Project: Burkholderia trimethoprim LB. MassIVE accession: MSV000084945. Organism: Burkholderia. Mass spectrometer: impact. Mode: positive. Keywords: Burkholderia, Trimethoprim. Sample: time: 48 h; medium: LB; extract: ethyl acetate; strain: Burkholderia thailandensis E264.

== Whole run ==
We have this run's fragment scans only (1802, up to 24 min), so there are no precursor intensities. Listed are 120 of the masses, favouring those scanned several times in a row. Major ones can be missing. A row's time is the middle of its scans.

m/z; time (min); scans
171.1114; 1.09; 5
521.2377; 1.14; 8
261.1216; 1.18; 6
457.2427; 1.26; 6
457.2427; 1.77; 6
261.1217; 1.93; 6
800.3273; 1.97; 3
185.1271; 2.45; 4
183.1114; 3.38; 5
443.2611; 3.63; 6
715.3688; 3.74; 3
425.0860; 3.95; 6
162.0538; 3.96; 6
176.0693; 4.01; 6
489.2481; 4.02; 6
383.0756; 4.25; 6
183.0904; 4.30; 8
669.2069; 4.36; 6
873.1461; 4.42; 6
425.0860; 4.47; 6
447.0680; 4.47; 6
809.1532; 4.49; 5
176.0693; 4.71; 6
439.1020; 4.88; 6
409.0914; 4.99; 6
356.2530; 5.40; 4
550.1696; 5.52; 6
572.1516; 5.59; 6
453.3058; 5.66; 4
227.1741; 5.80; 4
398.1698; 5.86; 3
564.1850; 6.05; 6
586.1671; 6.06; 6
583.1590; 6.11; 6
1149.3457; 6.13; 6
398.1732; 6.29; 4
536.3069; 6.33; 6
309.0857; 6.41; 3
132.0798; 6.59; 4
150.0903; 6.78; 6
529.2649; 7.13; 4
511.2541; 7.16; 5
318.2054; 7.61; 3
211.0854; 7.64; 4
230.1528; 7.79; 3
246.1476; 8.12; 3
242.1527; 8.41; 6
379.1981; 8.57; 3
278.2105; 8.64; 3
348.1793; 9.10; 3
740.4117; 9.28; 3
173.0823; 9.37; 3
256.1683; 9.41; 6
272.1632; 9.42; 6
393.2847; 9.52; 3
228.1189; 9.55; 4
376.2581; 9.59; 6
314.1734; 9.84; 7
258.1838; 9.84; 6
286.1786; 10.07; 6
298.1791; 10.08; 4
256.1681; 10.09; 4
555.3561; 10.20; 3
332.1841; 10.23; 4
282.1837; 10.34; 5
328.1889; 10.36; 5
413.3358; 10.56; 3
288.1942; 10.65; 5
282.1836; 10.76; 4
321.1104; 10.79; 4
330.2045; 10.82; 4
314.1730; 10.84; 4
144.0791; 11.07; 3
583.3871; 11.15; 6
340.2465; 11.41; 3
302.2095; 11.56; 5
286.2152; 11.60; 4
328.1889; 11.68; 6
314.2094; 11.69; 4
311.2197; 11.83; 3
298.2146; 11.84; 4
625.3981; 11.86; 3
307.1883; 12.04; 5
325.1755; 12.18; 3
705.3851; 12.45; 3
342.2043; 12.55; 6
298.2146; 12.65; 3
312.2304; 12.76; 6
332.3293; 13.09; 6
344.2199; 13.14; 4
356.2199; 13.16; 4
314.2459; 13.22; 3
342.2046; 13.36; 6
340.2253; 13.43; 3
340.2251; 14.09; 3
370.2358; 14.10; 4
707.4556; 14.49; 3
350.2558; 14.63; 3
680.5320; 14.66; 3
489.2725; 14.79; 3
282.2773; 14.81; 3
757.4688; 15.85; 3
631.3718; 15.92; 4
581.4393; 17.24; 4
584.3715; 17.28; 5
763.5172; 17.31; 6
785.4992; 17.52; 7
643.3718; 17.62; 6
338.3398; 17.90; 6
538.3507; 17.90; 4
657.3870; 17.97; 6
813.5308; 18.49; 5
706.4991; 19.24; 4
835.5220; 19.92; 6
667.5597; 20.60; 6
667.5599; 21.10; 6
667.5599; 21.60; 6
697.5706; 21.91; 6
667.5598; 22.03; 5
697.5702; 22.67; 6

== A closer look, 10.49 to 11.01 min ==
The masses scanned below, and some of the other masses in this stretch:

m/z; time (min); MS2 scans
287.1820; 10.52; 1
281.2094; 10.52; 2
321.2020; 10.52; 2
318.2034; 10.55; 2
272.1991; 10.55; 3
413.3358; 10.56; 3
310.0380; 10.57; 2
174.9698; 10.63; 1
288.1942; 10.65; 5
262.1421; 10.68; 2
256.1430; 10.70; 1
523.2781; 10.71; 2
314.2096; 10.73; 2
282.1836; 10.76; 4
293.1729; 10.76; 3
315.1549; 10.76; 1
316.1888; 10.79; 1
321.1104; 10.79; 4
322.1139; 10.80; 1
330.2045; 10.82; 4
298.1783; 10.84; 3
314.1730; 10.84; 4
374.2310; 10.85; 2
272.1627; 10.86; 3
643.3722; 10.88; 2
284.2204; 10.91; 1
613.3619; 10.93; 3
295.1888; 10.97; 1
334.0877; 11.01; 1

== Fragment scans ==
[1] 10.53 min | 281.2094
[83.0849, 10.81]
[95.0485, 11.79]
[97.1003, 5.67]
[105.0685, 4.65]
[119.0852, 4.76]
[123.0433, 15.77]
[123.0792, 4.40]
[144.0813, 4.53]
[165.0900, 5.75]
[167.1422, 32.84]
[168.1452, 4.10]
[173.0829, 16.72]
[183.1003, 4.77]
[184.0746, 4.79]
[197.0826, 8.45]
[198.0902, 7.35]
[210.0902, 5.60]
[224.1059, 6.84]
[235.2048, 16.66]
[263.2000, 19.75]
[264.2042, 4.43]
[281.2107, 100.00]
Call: The ion is C17H29O3+.
Candidates for C17H28O3 [M+H]+, with the chance of each:
Plakortoxide A, CCCCC(C)CC1(CC)OC1C1(CC)C=CC(=O)O1: 10%
Scopranone A, CC=C(CC)C1=C(CC(CC)CC)C(=O)C(O)(CC)O1: 4%
none of these: 86%
Assigned peaks:
m/z 83.0849 C6H11+
m/z 95.0485 C6H7O+
m/z 97.1003 C7H13+
m/z 105.0685 C8H9+
m/z 119.0852 C9H11+
m/z 123.0433 C7H7O2+
m/z 123.0792 C8H11O+
m/z 165.0900 C10H13O2+
m/z 167.1422 C11H19O+
m/z 183.1003 C10H15O3+ (loss of C7H14)
m/z 235.2048 C16H27O+ (loss of CH2O2)
m/z 263.2000 C17H27O2+ (loss of H2O)
m/z 281.2107 precursor

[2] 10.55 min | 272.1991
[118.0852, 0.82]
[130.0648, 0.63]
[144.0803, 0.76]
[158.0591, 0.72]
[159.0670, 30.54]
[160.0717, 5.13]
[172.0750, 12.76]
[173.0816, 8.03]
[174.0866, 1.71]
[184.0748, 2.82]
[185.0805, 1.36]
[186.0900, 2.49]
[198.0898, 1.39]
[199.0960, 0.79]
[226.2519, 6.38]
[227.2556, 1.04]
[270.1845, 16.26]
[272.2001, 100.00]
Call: The ion is C18H26NO+. Possibly formed in the source.
Assigned peaks:
m/z 159.0670 C10H9NO+•
m/z 172.0750 C11H10NO+
m/z 173.0816 C11H11NO+•
m/z 186.0900 C12H12NO+ (loss of C6H14)
m/z 272.2001 precursor

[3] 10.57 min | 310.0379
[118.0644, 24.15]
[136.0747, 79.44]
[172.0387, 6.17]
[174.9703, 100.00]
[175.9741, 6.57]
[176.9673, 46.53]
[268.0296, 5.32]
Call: Likely formula C15H13Cl2NO2 ([M+H]+, ion C15H14Cl2NO2+).
Assigned peaks:
m/z 118.0644 C8H8N+
m/z 136.0747 C8H10NO+
m/z 172.0387 C10H6NO2+
m/z 174.9703 C7H5Cl2O+

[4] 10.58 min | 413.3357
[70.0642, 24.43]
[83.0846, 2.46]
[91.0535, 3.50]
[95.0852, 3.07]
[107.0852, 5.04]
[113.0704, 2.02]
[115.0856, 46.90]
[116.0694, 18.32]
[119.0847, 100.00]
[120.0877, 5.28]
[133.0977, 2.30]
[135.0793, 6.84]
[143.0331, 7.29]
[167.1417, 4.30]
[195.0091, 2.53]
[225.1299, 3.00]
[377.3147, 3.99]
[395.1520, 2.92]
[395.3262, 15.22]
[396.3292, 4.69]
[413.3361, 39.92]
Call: Likely formula C23H44N2O4 ([M+H]+, ion C23H45N2O4+).
Assigned peaks:
m/z 70.0642 C4H8N+
m/z 107.0852 C8H11+
m/z 115.0856 C5H11N2O+
m/z 116.0694 C5H10NO2+
m/z 119.0847 C9H11+
m/z 135.0793 C9H11O+
m/z 143.0331 C6H7O4+
m/z 167.1417 C11H19O+
m/z 395.3262 C23H43N2O3+ (loss of H2O)
m/z 413.3361 precursor

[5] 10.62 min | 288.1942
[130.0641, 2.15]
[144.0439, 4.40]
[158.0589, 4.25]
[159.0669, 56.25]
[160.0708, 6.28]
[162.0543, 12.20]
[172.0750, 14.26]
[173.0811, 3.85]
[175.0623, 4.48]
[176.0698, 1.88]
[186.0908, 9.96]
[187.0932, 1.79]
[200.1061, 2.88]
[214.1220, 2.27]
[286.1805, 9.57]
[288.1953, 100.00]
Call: The ion is C18H26NO2+.
Assigned peaks:
m/z 144.0439 C9H6NO+
m/z 158.0589 C10H8NO+
m/z 159.0669 C10H9NO+•
m/z 162.0543 C9H8NO2+
m/z 172.0750 C11H10NO+
m/z 186.0908 C12H12NO+
m/z 200.1061 C13H14NO+ (loss of C5H12O)
m/z 214.1220 C14H16NO+ (loss of C4H10O)
m/z 288.1953 precursor

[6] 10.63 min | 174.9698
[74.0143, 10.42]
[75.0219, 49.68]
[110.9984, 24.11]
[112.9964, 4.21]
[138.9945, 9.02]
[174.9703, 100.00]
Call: Likely formula C7H4Cl2O ([M+H]+, ion C7H5Cl2O+). Likely class: Tropones.
Candidates for C7H4Cl2O [M+H]+, with the chance of each:
2,7-dichlorocyclohepta-2,4,6-trien-1-one, O=c1c(Cl)ccccc1Cl: 46%
2-chlorobenzoyl chloride, O=C(Cl)c1ccccc1Cl: 4%
2,6-dichlorobenzaldehyde, O=Cc1c(Cl)cccc1Cl: 4%
none of these: 46%
Assigned peaks:
m/z 110.9984 C6H4Cl+ (loss of CHClO)
m/z 138.9945 C7H4ClO+ (loss of HCl)
m/z 174.9703 precursor

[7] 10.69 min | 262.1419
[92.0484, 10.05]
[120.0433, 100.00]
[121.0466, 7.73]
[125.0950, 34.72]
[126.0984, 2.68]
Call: The ion is C15H20NO3+.
Assigned peaks:
m/z 92.0484 C6H6N+
m/z 120.0433 C7H6NO+
m/z 125.0950 C8H13O+

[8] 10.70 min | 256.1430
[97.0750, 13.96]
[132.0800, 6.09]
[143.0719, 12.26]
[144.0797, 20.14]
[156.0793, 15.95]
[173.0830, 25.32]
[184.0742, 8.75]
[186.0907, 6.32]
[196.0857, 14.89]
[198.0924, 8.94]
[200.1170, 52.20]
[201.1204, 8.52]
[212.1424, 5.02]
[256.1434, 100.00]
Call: Formula C15H17N3O ([M+H]+), rings plus double bonds: 9. No structure assigned.
Assigned peaks:
m/z 97.0750 C5H9N2+
m/z 132.0800 C9H10N+
m/z 143.0719 C10H9N+•
m/z 144.0797 C10H10N+
m/z 156.0793 C11H10N+
m/z 173.0830 C11H11NO+•
m/z 186.0907 C12H12NO+ (loss of C3H6N2)
m/z 196.0857 C12H10N3+ (loss of C3H8O)
m/z 200.1170 C12H14N3+ (loss of C3H4O)
m/z 256.1434 precursor

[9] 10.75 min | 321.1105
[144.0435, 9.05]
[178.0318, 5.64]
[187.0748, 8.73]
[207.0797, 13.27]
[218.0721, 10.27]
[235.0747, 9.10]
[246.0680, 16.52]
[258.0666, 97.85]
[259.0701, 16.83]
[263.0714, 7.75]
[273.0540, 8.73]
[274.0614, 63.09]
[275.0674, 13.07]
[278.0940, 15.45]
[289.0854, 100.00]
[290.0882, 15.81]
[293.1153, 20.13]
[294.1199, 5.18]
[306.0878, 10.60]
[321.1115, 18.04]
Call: The ion is C20H17O4+.
Assigned peaks:
m/z 187.0748 C12H11O2+
m/z 207.0797 C15H11O+
m/z 218.0721 C16H10O+•
m/z 235.0747 C16H11O2+ (loss of C4H6O2)
m/z 258.0666 C18H10O2+•
m/z 274.0614 C18H10O3+•
m/z 289.0854 C19H13O3+ (loss of CH4O)
m/z 293.1153 C19H17O3+ (loss of CO)
m/z 306.0878 C19H14O4+•
m/z 321.1115 precursor

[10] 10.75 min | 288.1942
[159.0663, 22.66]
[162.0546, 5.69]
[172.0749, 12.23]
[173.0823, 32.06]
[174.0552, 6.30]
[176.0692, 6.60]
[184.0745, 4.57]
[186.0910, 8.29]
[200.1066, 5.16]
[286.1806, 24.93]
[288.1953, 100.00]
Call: The ion is C18H26NO2+. Likely class: Quinolines and derivatives.
Assigned peaks:
m/z 159.0663 C10H9NO+•
m/z 162.0546 C9H8NO2+
m/z 172.0749 C11H10NO+
m/z 173.0823 C11H11NO+•
m/z 176.0692 C10H10NO2+
m/z 186.0910 C12H12NO+
m/z 200.1066 C13H14NO+ (loss of C5H12O)
m/z 288.1953 precursor

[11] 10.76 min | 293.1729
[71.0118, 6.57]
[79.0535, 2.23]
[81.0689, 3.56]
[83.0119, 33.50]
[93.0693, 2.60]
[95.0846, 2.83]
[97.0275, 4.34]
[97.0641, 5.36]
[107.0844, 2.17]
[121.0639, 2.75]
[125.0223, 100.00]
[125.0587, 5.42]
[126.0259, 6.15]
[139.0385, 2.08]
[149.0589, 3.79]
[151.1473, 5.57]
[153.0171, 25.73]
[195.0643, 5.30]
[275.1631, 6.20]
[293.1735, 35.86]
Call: The ion is C17H25O4+.
Assigned peaks:
m/z 71.0118 C3H3O2+
m/z 83.0119 C4H3O2+
m/z 97.0275 C5H5O2+
m/z 97.0641 C6H9O+
m/z 125.0223 C6H5O3+
m/z 125.0587 C7H9O2+
m/z 151.1473 C11H19+
m/z 153.0171 C7H5O4+
m/z 195.0643 C10H11O4+ (loss of C7H14)
m/z 275.1631 C17H23O3+ (loss of H2O)
m/z 293.1735 precursor

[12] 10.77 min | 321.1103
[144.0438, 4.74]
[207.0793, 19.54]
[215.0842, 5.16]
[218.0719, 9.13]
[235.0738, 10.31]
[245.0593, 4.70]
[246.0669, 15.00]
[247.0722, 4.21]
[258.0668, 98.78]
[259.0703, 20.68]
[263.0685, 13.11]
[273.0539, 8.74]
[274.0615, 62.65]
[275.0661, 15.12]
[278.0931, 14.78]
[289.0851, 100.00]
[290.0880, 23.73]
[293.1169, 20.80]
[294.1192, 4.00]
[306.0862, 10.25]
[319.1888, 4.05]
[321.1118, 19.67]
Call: The ion is C20H17O4+.
Assigned peaks:
m/z 207.0793 C15H11O+
m/z 215.0842 C17H11+
m/z 235.0738 C16H11O2+ (loss of C4H6O2)
m/z 245.0593 C17H9O2+ (loss of C3H8O2)
m/z 246.0669 C17H10O2+•
m/z 258.0668 C18H10O2+•
m/z 263.0685 C17H11O3+ (loss of C3H6O)
m/z 274.0615 C18H10O3+•
m/z 278.0931 C18H14O3+•
m/z 289.0851 C19H13O3+ (loss of CH4O)
m/z 293.1169 C19H17O3+ (loss of CO)
m/z 306.0862 C19H14O4+•
m/z 321.1118 precursor

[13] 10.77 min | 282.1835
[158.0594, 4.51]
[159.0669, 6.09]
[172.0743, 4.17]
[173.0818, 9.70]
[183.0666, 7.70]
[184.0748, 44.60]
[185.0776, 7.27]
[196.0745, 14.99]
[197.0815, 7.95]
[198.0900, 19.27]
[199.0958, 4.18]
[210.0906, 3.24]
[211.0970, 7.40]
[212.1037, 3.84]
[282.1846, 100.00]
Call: The ion is best explained as C19H24NO+.
Assigned peaks:
m/z 158.0594 C10H8NO+
m/z 159.0669 C10H9NO+•
m/z 172.0743 C11H10NO+
m/z 173.0818 C11H11NO+•
m/z 183.0666 C12H9NO+•
m/z 184.0748 C12H10NO+ (loss of C7H14)
m/z 196.0745 C13H10NO+ (loss of C6H14)
m/z 197.0815 C13H11NO+•
m/z 198.0900 C13H12NO+ (loss of C6H12)
m/z 210.0906 C14H12NO+ (loss of C5H12)
m/z 211.0970 C14H13NO+•
m/z 282.1846 precursor

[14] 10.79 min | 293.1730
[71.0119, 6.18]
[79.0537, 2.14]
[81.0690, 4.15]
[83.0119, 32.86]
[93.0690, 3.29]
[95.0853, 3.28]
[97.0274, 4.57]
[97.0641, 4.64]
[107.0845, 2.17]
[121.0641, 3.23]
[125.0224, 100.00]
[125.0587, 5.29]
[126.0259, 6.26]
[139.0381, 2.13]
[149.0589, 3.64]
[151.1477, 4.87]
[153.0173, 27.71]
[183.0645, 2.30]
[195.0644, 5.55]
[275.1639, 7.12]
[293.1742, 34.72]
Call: The ion is C17H25O4+.
Assigned peaks:
m/z 71.0119 C3H3O2+
m/z 81.0690 C6H9+
m/z 83.0119 C4H3O2+
m/z 97.0274 C5H5O2+
m/z 97.0641 C6H9O+
m/z 125.0224 C6H5O3+
m/z 125.0587 C7H9O2+
m/z 151.1477 C11H19+
m/z 153.0173 C7H5O4+
m/z 195.0644 C10H11O4+ (loss of C7H14)
m/z 275.1639 C17H23O3+ (loss of H2O)
m/z 293.1742 precursor

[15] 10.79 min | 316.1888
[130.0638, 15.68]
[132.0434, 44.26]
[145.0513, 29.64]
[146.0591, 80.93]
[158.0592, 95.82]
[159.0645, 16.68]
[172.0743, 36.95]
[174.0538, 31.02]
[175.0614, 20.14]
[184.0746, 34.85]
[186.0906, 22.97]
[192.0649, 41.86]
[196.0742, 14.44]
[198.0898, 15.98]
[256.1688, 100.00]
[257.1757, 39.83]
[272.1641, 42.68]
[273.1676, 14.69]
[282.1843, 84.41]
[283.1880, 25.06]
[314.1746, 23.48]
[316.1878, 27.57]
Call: Formula only (level 4): C19H25NO3, [M+H]+.
Assigned peaks:
m/z 130.0638 C9H8N+
m/z 132.0434 C8H6NO+
m/z 145.0513 C9H7NO+•
m/z 146.0591 C9H8NO+
m/z 158.0592 C10H8NO+
m/z 172.0743 C11H10NO+
m/z 174.0538 C10H8NO2+
m/z 175.0614 C10H9NO2+•
m/z 186.0906 C12H12NO+
m/z 192.0649 C10H10NO3+
m/z 198.0898 C13H12NO+
m/z 256.1688 C17H22NO+ (loss of C2H4O2)
m/z 257.1757 C17H23NO+•
m/z 272.1641 C17H22NO2+ (loss of C2H4O)
m/z 316.1878 precursor

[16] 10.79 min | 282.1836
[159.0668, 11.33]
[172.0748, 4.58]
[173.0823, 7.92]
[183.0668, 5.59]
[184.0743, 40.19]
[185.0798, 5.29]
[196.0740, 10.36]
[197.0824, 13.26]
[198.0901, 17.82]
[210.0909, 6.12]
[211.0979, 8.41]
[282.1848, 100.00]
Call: The ion is best explained as C19H24NO+.
Assigned peaks:
m/z 159.0668 C10H9NO+•
m/z 172.0748 C11H10NO+
m/z 173.0823 C11H11NO+•
m/z 183.0668 C12H9NO+•
m/z 196.0740 C13H10NO+ (loss of C6H14)
m/z 197.0824 C13H11NO+•
m/z 198.0901 C13H12NO+ (loss of C6H12)
m/z 210.0909 C14H12NO+ (loss of C5H12)
m/z 211.0979 C14H13NO+•
m/z 282.1848 precursor

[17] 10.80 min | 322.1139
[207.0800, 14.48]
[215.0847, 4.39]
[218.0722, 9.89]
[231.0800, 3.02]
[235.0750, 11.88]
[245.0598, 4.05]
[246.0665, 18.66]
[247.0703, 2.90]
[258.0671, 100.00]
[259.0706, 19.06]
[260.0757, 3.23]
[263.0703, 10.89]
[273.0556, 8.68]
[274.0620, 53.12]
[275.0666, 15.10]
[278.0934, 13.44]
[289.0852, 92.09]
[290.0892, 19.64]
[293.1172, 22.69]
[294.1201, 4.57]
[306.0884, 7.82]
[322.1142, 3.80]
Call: Likely formula C20H16O4 ([M+H]+, ion C20H17O4+). The selected precursor is its M+1 isotope peak.

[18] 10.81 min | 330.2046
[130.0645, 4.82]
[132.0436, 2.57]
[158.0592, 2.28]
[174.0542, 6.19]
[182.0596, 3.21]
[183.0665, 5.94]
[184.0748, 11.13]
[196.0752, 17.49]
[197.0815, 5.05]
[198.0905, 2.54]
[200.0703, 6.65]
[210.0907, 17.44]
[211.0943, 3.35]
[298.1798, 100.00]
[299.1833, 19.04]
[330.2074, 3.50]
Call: Likely formula C20H27NO3 ([M+H]+, ion C20H28NO3+).
Candidates for C20H27NO3 [M+H]+, with the chance of each:
CCCCCCCCCc1[nH]c2ccccc2c(=O)c1C(=O)OC (in silico): 7%
CCCCCCCCCC(=O)c1c(C(=O)OC)[nH]c2ccccc12 (in silico): 5%
none of these: 88%
Assigned peaks:
m/z 130.0645 C9H8N+
m/z 174.0542 C10H8NO2+
m/z 184.0748 C12H10NO+
m/z 200.0703 C12H10NO2+
m/z 298.1798 C19H24NO2+ (loss of CH4O)
m/z 330.2074 precursor

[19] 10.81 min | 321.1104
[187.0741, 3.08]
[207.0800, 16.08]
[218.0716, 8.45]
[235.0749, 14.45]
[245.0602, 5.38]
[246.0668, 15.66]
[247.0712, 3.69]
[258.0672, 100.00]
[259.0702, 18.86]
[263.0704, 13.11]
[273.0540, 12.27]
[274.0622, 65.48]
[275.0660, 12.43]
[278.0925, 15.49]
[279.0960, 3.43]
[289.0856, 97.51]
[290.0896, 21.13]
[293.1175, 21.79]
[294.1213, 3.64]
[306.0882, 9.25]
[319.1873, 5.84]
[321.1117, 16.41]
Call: Likely formula C20H16O4 ([M+H]+, ion C20H17O4+).
Candidates for C20H16O4 [M+H]+, with the chance of each:
Betulinan A, COC1=C(c2ccccc2)C(=O)C(OC)=C(c2ccccc2)C1=O: 13%
COC12OC1(OC)C1OC1c1c2c2ccccc2c2ccccc12: 4%
none of these: 83%
Assigned peaks:
m/z 207.0800 C15H11O+
m/z 235.0749 C16H11O2+ (loss of C4H6O2)
m/z 246.0668 C17H10O2+•
m/z 258.0672 C18H10O2+•
m/z 278.0925 C18H14O3+•
m/z 289.0856 C19H13O3+ (loss of CH4O)
m/z 321.1117 precursor

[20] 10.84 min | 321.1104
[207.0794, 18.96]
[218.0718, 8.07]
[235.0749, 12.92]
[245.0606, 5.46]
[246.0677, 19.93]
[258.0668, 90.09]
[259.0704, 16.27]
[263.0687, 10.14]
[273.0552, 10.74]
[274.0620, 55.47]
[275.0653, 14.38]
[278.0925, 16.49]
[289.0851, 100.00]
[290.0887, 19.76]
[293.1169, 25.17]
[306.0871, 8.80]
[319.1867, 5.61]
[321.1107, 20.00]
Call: The ion is C20H17O4+.
Assigned peaks:
m/z 207.0794 C15H11O+
m/z 235.0749 C16H11O2+ (loss of C4H6O2)
m/z 258.0668 C18H10O2+•
m/z 263.0687 C17H11O3+ (loss of C3H6O)
m/z 274.0620 C18H10O3+•
m/z 278.0925 C18H14O3+•
m/z 289.0851 C19H13O3+ (loss of CH4O)
m/z 293.1169 C19H17O3+ (loss of CO)
m/z 321.1107 precursor

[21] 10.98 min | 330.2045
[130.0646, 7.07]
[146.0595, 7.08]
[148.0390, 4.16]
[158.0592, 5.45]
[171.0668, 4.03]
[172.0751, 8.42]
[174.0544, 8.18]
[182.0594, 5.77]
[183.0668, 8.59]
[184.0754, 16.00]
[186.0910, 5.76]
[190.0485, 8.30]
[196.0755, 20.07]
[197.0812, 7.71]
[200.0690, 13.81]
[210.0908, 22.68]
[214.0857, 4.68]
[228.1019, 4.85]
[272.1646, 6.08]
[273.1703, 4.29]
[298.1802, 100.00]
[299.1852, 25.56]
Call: Ion formula probably C20H28NO3+.

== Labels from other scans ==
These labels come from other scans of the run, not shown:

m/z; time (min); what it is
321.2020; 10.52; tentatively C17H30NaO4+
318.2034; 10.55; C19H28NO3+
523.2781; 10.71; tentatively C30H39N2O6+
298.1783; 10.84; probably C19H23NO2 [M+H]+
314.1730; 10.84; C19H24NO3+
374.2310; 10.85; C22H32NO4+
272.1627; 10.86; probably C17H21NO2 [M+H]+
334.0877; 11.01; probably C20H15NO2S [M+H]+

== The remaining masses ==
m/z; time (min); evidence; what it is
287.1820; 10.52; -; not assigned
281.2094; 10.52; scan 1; C17H29O3+
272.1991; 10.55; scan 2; C18H26NO+
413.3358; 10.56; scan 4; probably C23H44N2O4 [M+H]+
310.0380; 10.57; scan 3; probably C15H13Cl2NO2 [M+H]+
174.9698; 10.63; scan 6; probably C7H4Cl2O [M+H]+
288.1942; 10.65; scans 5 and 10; C18H26NO2+
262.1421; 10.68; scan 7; C15H20NO3+
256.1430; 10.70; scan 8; probably C15H17N3O [M+H]+
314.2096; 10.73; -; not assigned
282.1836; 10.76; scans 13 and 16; C19H24NO+
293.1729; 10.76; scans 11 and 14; C17H25O4+
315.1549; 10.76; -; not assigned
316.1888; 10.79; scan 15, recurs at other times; probably C19H25NO3 [M+H]+ (perhaps background, or a peak's tail)
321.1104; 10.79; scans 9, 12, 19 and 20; probably C20H16O4 [M+H]+
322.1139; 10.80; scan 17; perhaps an isotope peak of C20H17O4+
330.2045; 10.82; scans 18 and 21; probably C20H27NO3 [M+H]+
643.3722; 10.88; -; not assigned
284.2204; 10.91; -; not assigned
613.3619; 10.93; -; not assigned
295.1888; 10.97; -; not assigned